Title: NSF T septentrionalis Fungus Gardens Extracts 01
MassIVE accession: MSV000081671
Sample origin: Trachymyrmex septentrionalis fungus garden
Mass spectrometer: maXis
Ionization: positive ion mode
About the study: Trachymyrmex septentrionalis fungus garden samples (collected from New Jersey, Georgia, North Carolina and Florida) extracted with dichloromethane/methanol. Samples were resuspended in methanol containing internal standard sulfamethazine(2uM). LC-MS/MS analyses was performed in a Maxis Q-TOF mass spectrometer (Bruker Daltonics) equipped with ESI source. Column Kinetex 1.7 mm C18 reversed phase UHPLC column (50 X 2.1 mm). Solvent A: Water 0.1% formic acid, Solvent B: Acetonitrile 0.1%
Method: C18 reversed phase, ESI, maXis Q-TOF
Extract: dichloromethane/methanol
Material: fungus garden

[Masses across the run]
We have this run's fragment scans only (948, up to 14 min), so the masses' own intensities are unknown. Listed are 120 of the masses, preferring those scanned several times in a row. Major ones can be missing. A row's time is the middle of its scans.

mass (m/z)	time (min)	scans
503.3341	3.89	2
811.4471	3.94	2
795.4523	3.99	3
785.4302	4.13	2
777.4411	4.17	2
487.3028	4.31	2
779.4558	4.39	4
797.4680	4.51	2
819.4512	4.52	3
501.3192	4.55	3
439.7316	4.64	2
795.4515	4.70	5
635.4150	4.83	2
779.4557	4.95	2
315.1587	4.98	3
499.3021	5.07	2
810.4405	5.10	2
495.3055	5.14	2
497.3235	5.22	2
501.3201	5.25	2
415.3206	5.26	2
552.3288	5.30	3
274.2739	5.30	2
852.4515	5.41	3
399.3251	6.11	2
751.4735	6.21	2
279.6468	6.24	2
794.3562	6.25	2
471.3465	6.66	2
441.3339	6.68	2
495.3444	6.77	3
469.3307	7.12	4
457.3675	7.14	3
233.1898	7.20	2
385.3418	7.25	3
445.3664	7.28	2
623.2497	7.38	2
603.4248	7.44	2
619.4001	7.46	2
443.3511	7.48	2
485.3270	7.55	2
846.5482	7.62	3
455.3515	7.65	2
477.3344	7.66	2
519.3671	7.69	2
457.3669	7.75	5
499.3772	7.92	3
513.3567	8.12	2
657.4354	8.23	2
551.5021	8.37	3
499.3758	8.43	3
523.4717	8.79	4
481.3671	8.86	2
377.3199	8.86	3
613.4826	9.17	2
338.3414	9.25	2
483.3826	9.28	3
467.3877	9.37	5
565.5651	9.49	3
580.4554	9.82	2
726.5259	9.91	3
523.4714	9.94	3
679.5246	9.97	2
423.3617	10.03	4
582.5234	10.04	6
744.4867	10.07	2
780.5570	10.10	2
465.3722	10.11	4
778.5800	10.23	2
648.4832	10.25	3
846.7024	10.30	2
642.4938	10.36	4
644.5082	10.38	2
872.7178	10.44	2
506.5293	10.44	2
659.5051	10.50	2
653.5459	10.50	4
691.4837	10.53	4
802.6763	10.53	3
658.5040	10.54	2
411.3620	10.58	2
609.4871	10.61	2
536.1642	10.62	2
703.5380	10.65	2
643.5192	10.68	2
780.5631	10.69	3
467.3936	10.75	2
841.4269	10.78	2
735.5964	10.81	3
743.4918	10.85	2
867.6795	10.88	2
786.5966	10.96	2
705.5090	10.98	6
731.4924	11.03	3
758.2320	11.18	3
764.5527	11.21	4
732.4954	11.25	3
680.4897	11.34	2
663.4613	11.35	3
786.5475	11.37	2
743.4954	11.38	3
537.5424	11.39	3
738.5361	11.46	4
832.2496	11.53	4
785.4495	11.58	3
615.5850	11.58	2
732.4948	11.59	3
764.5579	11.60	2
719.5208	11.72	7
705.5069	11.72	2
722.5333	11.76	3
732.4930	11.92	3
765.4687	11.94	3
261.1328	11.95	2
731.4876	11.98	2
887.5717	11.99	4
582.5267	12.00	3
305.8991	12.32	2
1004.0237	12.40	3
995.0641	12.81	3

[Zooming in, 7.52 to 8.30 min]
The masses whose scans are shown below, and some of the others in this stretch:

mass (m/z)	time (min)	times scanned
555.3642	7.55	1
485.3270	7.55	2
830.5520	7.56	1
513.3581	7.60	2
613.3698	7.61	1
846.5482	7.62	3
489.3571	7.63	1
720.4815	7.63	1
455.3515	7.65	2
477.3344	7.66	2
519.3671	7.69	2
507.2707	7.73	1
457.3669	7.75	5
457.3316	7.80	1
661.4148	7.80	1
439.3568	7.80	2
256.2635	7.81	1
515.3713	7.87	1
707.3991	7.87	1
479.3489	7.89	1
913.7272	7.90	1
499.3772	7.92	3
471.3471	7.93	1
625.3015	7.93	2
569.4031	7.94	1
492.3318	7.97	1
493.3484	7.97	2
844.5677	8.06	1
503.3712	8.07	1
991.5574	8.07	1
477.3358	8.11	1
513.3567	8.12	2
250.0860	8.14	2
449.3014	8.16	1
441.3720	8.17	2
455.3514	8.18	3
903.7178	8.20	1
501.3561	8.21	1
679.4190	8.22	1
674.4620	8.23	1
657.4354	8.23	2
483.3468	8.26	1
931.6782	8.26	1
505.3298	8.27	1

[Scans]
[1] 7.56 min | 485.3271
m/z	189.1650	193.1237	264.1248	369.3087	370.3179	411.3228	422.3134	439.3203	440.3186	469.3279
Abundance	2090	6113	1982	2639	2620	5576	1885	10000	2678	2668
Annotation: Ion formula C30H45O5+; adduct and structure open. A better scan would help confirm this.

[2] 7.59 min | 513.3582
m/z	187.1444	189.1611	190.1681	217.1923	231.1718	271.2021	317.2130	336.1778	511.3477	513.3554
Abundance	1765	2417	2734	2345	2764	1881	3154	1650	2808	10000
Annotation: Tentative composition C32H49O5+. A better scan would help confirm this. Much of the strong signal is not assigned to this ion.

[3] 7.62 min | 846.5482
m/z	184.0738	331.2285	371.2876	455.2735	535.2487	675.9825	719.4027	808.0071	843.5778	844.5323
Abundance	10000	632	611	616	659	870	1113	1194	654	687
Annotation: Tentative composition C44H81NO12P+. Confidence 0.81.
Fragment ions: 184.0738 = C5H15NO4P+; 455.2735 = C35H35+; 719.4027 = C35H62NO12P+•

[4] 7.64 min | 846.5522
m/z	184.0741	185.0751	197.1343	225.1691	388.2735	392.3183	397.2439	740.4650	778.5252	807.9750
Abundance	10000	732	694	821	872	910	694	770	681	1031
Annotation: Tentative composition C44H81NO12P+. A better scan would help confirm this. Confidence 0.80.
Fragment ions: 184.0741 = C5H15NO4P+; 397.2439 = C18H37O9+; 778.5252 = C40H77NO11P+

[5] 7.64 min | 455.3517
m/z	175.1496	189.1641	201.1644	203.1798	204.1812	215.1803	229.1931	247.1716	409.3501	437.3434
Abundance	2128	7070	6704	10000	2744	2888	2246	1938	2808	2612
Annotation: Ion formula C30H47O3+; adduct and structure open. A better scan would help confirm this.

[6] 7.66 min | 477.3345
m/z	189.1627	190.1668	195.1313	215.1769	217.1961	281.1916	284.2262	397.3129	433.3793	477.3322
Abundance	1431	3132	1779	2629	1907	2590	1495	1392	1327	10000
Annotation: Ion formula C30H46NaO3+; adduct and structure open. This ion alone may not settle the call.

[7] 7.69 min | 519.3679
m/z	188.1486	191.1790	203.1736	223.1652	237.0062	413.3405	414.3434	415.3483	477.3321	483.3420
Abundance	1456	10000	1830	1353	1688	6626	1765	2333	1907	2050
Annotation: Ion formula C31H51O6+; adduct and structure open. Much of the strong signal is not assigned to this ion.

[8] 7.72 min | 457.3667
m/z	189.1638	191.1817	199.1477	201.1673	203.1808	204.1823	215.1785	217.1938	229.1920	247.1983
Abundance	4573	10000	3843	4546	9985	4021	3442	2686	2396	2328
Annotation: Ion formula C30H49O3+; adduct and structure open. Much of the strong signal is not assigned to this ion.

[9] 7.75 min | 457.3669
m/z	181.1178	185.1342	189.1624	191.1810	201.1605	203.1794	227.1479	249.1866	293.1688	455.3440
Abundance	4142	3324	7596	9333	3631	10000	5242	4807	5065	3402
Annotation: Ion formula C30H49O3+; adduct and structure open.

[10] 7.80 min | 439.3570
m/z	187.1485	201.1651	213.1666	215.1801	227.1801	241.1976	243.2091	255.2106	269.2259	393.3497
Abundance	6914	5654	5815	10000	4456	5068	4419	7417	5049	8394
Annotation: Ion formula C30H47O2+; adduct and structure open. Confidence 1.00.
Fragment ions: 187.1485 = C14H19+; 215.1801 = C16H23+; 227.1801 = C17H23+; 255.2106 = C19H27+; 269.2259 = C20H29+; 393.3497 = C29H45+

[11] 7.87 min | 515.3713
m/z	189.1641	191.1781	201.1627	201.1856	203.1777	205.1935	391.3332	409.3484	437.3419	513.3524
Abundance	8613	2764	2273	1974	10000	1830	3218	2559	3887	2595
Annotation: Likely formula C32H50O5 ([M+H]+, ion C32H51O5+).

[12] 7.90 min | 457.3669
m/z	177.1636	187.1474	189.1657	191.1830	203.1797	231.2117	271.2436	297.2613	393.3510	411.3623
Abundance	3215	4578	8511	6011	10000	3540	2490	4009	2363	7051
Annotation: Ion formula C30H49O3+; adduct and structure open.

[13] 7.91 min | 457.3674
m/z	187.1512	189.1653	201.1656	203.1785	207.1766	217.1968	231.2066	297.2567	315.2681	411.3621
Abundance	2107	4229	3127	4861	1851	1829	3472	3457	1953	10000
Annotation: Ion formula C30H49O3+; adduct and structure open. A better scan would help confirm this.

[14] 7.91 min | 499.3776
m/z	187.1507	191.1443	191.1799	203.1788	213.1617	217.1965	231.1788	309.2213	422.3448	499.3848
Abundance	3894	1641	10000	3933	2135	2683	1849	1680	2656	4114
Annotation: Ion formula C32H51O4+; adduct and structure open.

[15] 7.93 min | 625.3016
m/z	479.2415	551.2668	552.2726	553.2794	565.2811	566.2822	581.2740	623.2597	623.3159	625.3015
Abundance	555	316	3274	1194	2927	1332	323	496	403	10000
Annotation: Likely formula C36H40N4O6 ([M+H]+, ion C36H41N4O6+). A better scan would help confirm this. Confidence 0.70.
Ranked candidates for C36H40N4O6 [M+H]+: COC(=O)CCC1=C(C)c2cc3[nH]c(cc3C)cc3[nH]c(cc4nc(cc1n2)C(CCC(=O)OC)=C4C)c(CCC(=O)OC)c3C, p=0.05; COC(=O)CCc1c2[nH]c(c1C)C=c1[nH]c(c(C)c1C(C)=O)=Cc1[nH]c(c(C)c1C(C)=O)C=c1[nH]c(c(CCC(=O)OC)c1C)=C2, p=0.04; CCC1=C(C)C2=CC3=C(C=CO)C(C)(O)C(=CC4=NC(=CC5=NC(=CC1=N2)C(C)=C5CCC(=O)OC)C(CCC(=O)OC)=C4C)N3, p=0.04; none of these, p=0.87
Fragment ions: 551.2668 = C33H35N4O4+; 552.2726 = C35H38NO5+; 553.2794 = C33H37N4O4+; 565.2811 = C34H37N4O4+; 581.2740 = C34H37N4O5+; 625.3015 = C36H41N4O6+ (precursor)

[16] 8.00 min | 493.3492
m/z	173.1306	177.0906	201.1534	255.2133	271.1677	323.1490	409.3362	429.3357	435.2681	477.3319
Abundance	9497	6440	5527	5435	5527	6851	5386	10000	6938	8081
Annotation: Tentative composition C27H50NaO6+.

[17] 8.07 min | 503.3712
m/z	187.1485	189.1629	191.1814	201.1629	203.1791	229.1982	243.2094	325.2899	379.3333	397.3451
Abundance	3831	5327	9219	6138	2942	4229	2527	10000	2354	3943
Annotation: Tentative composition C31H51O5+.

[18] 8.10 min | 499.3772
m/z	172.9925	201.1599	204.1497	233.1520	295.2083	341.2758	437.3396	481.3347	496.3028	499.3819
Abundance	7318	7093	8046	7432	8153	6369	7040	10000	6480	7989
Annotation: Ion formula C32H51O4+; adduct and structure open. A better scan would help confirm this. Much of the strong signal is not assigned to this ion.

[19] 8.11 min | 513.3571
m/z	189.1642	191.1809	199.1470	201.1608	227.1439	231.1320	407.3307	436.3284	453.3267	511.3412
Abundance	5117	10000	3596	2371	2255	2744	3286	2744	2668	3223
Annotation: Ion formula C32H49O5+; adduct and structure open.

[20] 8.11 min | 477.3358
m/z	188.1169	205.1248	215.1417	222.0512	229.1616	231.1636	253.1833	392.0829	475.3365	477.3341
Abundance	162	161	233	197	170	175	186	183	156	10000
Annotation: Tentative composition C30H46NaO3+. This ion alone may not settle the call.

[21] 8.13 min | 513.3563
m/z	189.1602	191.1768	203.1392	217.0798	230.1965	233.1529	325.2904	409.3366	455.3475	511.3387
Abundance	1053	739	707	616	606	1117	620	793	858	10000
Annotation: Ion formula C32H49O5+; adduct and structure open. A better scan would help confirm this.

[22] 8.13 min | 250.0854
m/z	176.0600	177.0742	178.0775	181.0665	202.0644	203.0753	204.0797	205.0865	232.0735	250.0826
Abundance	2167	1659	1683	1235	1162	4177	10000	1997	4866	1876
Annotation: Ion formula C16H12NO2+; adduct and structure open. A better scan would help confirm this.

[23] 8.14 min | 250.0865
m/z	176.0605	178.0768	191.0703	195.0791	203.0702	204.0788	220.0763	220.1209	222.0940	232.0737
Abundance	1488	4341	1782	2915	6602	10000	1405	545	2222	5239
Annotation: Ion formula C16H12NO2+; adduct and structure open. A better scan would help confirm this.

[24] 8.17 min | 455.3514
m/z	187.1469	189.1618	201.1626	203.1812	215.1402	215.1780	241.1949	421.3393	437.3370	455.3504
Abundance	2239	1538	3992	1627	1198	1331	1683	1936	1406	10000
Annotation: Ion formula C30H47O3+; adduct and structure open.

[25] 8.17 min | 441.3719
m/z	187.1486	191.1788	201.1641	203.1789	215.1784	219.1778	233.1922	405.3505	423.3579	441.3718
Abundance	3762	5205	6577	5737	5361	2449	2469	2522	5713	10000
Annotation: Ion formula C30H49O2+; adduct and structure open. Confidence 1.00.
Fragment ions: 187.1486 = C14H19+; 191.1788 = C14H23+; 201.1641 = C15H21+; 203.1789 = C15H23+; 215.1784 = C16H23+; 405.3505 = C30H45+; 441.3718 = C30H49O2+ (precursor)

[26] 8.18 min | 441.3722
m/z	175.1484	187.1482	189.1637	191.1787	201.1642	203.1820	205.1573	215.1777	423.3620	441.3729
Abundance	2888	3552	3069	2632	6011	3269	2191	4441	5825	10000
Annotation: Ion formula C30H49O2+; adduct and structure open. Confidence 1.00.
Fragment ions: 175.1484 = C13H19+; 187.1482 = C14H19+; 189.1637 = C14H21+; 191.1787 = C14H23+; 201.1642 = C15H21+; 423.3620 = C30H47O+; 441.3729 = C30H49O2+ (precursor)

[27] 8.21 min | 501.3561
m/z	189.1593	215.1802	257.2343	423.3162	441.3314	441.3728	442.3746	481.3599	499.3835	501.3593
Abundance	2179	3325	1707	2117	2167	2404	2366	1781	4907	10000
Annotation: Tentative composition C31H49O5+. Much of the strong signal is not assigned to this ion.

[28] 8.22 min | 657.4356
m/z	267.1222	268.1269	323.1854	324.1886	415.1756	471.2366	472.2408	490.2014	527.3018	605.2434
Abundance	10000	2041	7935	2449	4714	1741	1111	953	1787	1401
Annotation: [M+H]+ of C39H60O8; best candidate, uncertain: CC(C)(C)c1cc(CCC(=O)OCC(CO)(CO)COC(=O)CCc2cc(C(C)(C)C)c(O)c(C(C)(C)C)c2)cc(C(C)(C)C)c1O. Confidence 0.61.
Ranked candidates for C39H60O8 [M+H]+: CC(C)(C)c1cc(CCC(=O)OCC(CO)(CO)COC(=O)CCc2cc(C(C)(C)C)c(O)c(C(C)(C)C)c2)cc(C(C)(C)C)c1O, p=0.61; CC(C)(C)c1cc(CCC(=O)OCC(C)(COC(=O)CCc2cc(C(C)(C)C)c(O)c(C(C)(C)C)c2)C(O)O)cc(C(C)(C)C)c1O, p=0.07; none of these, p=0.32
Fragment ions: 267.1222 = C14H19O5+; 323.1854 = C18H27O5+; 415.1756 = C23H27O7+; 471.2366 = C27H35O7+; 527.3018 = C31H43O7+

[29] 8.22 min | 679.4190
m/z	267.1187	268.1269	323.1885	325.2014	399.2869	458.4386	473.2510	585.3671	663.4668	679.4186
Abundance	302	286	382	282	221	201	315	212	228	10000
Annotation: Comes out with scan 28, and together they fit one molecule, C39H60O8, as [M+H]+ there and [M+Na]+ here. The ion is then C39H60NaO8+.

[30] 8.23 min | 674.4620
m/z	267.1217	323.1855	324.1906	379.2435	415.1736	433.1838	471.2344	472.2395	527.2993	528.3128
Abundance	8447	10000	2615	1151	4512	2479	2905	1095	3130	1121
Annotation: Appears at about the same time as scan 28, and the two masses fit one molecule, C39H60O8, as [M+H]+ there and [M+NH4]+ here. That would make the ion C39H64NO8+.
Fragment ions: 267.1217 = C14H19O5+; 323.1855 = C18H27O5+; 433.1838 = C23H29O8+

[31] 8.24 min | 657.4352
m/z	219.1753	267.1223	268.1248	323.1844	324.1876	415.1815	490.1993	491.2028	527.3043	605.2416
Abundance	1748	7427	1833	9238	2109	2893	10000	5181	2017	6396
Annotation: Ion formula C39H61O8+; adduct and structure open. Much of the strong signal is not assigned to this ion.

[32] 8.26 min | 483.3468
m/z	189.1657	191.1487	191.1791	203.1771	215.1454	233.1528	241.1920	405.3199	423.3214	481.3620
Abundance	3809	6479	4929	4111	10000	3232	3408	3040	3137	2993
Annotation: Tentative composition C31H47O4+. Much of the strong signal is not assigned to this ion.

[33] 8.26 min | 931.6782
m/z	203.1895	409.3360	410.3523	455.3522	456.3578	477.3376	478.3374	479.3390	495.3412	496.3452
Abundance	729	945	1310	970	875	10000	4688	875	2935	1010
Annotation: Ion formula C60H92NaO6+; adduct and structure open. This ion alone may not settle the call. Confidence 0.93.
Fragment ions: 455.3522 = C30H47O3+; 477.3376 = C32H45O3+

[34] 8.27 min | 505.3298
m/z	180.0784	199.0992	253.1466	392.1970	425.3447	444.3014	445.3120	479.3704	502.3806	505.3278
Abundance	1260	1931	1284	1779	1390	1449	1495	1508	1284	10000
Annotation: Tentative composition C31H46NaO4+. This ion alone may not settle the call.

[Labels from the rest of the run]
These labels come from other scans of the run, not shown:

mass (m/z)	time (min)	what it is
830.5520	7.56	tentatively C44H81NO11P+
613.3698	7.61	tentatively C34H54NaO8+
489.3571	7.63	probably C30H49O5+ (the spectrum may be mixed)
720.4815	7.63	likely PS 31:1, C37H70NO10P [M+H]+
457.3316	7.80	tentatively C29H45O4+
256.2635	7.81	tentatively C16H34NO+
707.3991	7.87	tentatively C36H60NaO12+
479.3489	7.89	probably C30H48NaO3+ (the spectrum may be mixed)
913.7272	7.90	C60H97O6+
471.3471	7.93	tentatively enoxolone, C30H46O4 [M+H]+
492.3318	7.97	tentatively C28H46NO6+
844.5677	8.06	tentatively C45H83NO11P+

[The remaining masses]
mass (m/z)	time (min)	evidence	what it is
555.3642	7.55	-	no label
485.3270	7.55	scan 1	probably C30H45O5+
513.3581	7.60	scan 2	tentatively C32H49O5+ (the spectrum may be mixed)
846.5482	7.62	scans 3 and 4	tentatively C44H81NO12P+
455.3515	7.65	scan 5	probably C30H47O3+
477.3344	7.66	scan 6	probably C30H46NaO3+
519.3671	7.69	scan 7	probably C31H51O6+ (the spectrum may be mixed)
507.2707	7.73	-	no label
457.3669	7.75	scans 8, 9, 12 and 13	probably C30H49O3+ (the spectrum may be mixed)
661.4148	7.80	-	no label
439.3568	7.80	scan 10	C30H47O2+
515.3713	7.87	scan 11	probably C32H50O5 [M+H]+
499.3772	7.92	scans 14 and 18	probably C32H51O4+
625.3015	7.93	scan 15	probably C36H40N4O6 [M+H]+
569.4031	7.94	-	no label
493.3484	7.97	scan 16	tentatively C27H50NaO6+
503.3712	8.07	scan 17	tentatively C31H51O5+
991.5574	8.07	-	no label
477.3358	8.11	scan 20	tentatively C30H46NaO3+
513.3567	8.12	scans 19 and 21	probably C32H49O5+
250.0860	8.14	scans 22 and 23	probably C16H12NO2+
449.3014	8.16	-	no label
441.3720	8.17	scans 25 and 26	C30H49O2+
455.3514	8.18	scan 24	probably C30H47O3+
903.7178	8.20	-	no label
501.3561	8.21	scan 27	tentatively C31H49O5+ (the spectrum may be mixed)
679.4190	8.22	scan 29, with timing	probably [M+Na]+ of the molecule that gives 657.4354 (C39H60O8), usually a lab contaminant
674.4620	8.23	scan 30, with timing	probably [M+NH4]+ of the molecule that gives 657.4354 (C39H60O8), usually a lab contaminant
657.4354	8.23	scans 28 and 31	tentatively CC(C)(C)c1cc(CCC(=O)OCC(CO)(CO)COC(=O)CCc2cc(C(C)(C)C)c(O)c(C(C)(C)C)c2)cc(C(C)(C)C)c1O, C39H60O8 [M+H]+, usually a lab contaminant
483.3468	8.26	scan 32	tentatively C31H47O4+ (the spectrum may be mixed)
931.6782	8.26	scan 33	probably C60H92NaO6+
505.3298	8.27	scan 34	tentatively C31H46NaO4+

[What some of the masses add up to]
- At 8.23 min, 3 masses probably come from one molecule, tentatively CC(C)(C)c1cc(CCC(=O)OCC(CO)(CO)COC(=O)CCc2cc(C(C)(C)C)c(O)c(C(C)(C)C)c2)cc(C(C)(C)C)c1O (C39H60O8), usually a lab contaminant: 657.4354 [M+H]+, 679.4190 [M+Na]+ and 674.4620 [M+NH4]+.